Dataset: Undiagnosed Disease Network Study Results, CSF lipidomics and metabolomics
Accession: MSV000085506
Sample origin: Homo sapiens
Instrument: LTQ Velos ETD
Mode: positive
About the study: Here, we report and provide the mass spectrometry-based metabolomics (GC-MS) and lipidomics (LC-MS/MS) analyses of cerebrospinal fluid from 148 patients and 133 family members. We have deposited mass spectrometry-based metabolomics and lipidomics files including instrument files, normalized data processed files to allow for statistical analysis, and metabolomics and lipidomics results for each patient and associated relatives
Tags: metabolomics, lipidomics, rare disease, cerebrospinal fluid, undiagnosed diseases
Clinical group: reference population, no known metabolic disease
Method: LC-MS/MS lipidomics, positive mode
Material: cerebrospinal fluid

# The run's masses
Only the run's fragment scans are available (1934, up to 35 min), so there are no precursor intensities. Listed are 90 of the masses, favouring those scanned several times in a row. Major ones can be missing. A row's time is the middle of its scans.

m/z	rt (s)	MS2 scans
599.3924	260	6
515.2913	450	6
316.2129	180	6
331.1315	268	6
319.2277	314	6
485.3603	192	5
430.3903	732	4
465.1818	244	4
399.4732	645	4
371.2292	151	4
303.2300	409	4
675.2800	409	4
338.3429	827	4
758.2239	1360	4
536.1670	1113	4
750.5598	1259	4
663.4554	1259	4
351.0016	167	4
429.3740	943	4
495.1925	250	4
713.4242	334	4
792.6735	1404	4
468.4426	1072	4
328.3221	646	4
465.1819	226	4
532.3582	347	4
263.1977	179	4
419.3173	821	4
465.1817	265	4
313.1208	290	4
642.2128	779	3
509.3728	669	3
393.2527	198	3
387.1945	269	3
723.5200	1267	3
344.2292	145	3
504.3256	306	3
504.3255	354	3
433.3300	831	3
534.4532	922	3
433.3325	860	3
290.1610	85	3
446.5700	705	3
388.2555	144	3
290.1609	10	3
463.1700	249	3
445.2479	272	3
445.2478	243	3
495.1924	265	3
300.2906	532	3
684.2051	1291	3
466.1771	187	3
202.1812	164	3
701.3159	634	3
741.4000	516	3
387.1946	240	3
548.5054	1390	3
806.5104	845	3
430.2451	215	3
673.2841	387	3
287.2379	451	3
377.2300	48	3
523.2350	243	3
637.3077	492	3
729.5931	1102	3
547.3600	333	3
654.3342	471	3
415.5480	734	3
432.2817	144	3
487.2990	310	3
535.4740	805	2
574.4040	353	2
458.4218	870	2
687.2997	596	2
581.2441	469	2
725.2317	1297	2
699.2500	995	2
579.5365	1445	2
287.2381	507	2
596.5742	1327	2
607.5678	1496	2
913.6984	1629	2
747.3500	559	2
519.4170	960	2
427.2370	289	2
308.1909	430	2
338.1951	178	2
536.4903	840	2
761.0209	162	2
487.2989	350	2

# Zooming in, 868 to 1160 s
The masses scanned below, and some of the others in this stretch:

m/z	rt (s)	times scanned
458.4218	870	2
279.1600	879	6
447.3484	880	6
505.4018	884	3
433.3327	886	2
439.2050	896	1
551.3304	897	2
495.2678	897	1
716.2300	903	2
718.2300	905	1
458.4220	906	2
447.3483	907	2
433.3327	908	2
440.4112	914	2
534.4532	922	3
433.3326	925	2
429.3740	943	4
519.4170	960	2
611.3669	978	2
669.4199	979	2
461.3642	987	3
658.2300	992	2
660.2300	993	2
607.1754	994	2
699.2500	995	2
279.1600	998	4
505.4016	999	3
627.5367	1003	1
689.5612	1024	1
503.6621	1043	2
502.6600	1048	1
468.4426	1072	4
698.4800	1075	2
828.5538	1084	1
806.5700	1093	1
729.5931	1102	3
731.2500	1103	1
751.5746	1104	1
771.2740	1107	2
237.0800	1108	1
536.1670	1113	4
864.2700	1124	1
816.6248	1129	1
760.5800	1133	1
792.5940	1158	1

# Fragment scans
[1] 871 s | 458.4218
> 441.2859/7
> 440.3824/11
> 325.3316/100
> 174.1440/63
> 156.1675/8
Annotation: Composition C27H56NO4+; not identified further. This scan alone may not settle the call.

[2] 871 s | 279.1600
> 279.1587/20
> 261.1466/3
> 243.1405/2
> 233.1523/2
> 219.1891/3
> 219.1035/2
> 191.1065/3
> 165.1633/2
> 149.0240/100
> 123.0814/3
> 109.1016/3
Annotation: Tentatively Dibutyl phthalate, CCCCOC(=O)c1ccccc1C(=O)OCCCC or a related isomer (C16H22O4, [M+H]+). Estimated probability 0.51. Class: Benzene and substituted derivatives.

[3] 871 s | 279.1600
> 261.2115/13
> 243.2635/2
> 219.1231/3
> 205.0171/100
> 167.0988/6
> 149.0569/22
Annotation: Composition C16H23O4+; not identified further. This scan alone may not settle the call. Some main peaks are unassigned, so the spectrum may be mixed.

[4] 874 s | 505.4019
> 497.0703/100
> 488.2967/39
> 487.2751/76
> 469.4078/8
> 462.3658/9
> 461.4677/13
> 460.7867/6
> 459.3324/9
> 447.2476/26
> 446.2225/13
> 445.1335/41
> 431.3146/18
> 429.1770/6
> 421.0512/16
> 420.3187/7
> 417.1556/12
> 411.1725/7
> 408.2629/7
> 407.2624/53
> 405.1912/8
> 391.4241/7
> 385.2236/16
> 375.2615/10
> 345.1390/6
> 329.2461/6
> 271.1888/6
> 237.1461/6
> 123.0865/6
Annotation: Best ion formula, uncertain: C30H53N2O4+. This scan alone may not settle the call. Some main peaks are unassigned, so the spectrum may be mixed.

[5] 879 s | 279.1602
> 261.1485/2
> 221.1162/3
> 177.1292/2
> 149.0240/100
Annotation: [M+H]+ of C16H22O4; probably Dibutyl phthalate, CCCCOC(=O)c1ccccc1C(=O)OCCCC or a near isomer. Estimated probability 0.74. Class: Benzene and substituted derivatives.

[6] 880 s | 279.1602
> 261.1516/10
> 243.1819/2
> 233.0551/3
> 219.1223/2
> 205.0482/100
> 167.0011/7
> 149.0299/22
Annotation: Composition C16H23O4+; not identified further. This scan alone may not settle the call. Some main peaks are unassigned, so the spectrum may be mixed.

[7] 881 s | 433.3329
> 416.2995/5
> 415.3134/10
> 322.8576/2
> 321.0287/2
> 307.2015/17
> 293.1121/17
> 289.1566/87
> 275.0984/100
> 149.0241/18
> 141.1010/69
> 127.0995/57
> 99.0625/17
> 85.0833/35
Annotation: Best ion formula, uncertain: C27H45O4+. This scan alone may not settle the call. Some main peaks are unassigned, so the spectrum may be mixed.

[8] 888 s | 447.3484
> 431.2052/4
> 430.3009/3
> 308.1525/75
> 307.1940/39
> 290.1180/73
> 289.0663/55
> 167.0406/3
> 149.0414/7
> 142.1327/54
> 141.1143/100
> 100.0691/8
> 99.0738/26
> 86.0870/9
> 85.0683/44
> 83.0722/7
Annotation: Best ion formula, uncertain: C28H47O4+. This scan alone may not settle the call. Some main peaks are unassigned, so the spectrum may be mixed.

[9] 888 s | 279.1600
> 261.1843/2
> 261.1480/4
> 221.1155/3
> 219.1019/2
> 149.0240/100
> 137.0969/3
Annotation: Tentatively Dibutyl phthalate, CCCCOC(=O)c1ccccc1C(=O)OCCCC or a related isomer (C16H22O4, [M+H]+). Estimated probability 0.51. Class: Benzene and substituted derivatives.

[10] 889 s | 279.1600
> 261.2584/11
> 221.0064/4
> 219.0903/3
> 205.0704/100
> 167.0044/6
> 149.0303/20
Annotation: Best ion formula, uncertain: C16H23O4+. Some main peaks are unassigned, so the spectrum may be mixed.

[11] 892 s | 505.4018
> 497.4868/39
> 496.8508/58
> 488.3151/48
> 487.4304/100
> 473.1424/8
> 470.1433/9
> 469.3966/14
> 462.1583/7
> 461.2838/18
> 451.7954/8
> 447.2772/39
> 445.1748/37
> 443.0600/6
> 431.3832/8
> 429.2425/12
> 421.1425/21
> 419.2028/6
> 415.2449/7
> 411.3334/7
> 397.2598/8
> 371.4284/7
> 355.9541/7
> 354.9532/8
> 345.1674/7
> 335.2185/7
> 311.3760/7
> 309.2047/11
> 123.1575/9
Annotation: Best ion formula, uncertain: C30H53N2O4+. This scan alone may not settle the call. Some main peaks are unassigned, so the spectrum may be mixed.

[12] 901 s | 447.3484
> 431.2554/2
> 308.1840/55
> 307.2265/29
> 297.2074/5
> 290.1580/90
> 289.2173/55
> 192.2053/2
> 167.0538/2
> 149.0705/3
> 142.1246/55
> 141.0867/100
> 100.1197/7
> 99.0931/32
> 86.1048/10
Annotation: Best ion formula, uncertain: C28H47O4+. This scan alone may not settle the call. Some main peaks are unassigned, so the spectrum may be mixed.

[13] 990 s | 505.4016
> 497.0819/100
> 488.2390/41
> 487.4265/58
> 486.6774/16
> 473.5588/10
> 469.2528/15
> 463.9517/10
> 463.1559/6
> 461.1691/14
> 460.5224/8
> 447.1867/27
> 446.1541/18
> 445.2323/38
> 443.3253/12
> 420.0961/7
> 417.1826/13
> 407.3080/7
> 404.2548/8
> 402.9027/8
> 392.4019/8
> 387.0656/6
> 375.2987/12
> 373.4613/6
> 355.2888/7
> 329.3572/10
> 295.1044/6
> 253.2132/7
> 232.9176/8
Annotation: Best ion formula, uncertain: C30H53N2O4+. This scan alone may not settle the call.

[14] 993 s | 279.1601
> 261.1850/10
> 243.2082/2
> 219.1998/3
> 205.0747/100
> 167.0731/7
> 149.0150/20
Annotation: Composition C16H23O4+; not identified further. This scan alone may not settle the call. Some main peaks are unassigned, so the spectrum may be mixed.

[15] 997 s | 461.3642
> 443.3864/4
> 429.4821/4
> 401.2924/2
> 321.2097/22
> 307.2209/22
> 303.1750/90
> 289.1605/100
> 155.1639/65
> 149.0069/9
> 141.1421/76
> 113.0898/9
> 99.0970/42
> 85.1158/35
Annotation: Composition C29H49O4+; not identified further. This scan alone may not settle the call. Some main peaks are unassigned, so the spectrum may be mixed.

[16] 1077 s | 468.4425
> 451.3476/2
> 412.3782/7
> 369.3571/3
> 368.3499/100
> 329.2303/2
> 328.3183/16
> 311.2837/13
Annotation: [M+H]+ of C29H57NO3; probably CCCCCCCCCCCCCCCCCC(=O)OCCN1C(C)(C)CC(O)CC1(C)C or a near isomer. Estimated probability 0.71.

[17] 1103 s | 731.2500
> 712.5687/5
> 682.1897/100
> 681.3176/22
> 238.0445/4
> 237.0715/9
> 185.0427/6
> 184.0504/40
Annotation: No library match. Ranked ion formulas (unconfirmed): C34H44NaO16+ 0.21.

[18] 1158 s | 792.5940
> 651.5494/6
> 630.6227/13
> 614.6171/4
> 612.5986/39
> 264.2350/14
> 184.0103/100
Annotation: Best ion formula, uncertain: C46H83NO7P+. This scan alone may not settle the call. Some main peaks are unassigned, so the spectrum may be mixed.

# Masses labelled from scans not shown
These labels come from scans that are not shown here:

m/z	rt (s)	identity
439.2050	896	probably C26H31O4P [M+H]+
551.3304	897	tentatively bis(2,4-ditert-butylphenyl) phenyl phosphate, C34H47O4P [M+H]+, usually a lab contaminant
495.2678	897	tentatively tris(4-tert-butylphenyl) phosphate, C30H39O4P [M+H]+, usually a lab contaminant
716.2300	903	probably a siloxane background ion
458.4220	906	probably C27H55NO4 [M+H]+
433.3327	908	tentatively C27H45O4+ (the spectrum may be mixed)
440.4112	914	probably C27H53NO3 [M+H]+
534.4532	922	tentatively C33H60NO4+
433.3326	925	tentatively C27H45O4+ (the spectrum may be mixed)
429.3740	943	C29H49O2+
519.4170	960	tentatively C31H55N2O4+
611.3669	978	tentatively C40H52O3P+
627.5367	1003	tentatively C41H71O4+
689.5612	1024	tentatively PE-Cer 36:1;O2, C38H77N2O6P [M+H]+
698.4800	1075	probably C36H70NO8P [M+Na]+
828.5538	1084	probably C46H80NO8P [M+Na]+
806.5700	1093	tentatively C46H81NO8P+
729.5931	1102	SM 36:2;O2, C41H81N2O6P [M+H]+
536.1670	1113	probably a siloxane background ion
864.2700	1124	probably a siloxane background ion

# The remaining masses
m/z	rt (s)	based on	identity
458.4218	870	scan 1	probably C27H56NO4+
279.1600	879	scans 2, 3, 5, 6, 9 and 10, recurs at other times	likely Dibutyl phthalate or an isomer, C16H22O4 [M+H]+, usually a lab contaminant (perhaps background, or a peak's tail)
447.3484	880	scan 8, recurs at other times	tentatively C28H47O4+ (the spectrum may be mixed) (perhaps background, or a peak's tail)
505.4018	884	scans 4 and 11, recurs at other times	tentatively C30H53N2O4+ (the spectrum may be mixed) (perhaps background, or a peak's tail)
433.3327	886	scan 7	tentatively C27H45O4+ (the spectrum may be mixed)
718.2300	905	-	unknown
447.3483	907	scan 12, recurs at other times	tentatively C28H47O4+ (the spectrum may be mixed) (perhaps background, or a peak's tail)
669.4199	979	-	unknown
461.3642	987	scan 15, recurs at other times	probably C29H49O4+ (the spectrum may be mixed) (perhaps background, or a peak's tail)
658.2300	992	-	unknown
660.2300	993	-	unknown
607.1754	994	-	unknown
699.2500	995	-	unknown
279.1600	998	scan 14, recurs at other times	probably C16H23O4+ (the spectrum may be mixed) (perhaps background, or a peak's tail)
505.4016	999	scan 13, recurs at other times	tentatively C30H53N2O4+ (perhaps background, or a peak's tail)
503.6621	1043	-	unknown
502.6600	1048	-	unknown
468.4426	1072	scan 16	likely CCCCCCCCCCCCCCCCCC(=O)OCCN1C(C)(C)CC(O)CC1(C)C or an isomer, C29H57NO3 [M+H]+, usually a lab contaminant
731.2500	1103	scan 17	unknown
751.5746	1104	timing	probably [M+Na]+ of the molecule that gives 729.5931 (SM 36:2;O2)
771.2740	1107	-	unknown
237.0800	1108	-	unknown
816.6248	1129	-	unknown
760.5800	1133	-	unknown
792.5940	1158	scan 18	tentatively C46H83NO7P+ (the spectrum may be mixed)

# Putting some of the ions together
- At 1102 s, 2 masses probably come from one molecule, SM 36:2;O2 (C41H81N2O6P): 729.5931 [M+H]+ and 751.5746 [M+Na]+.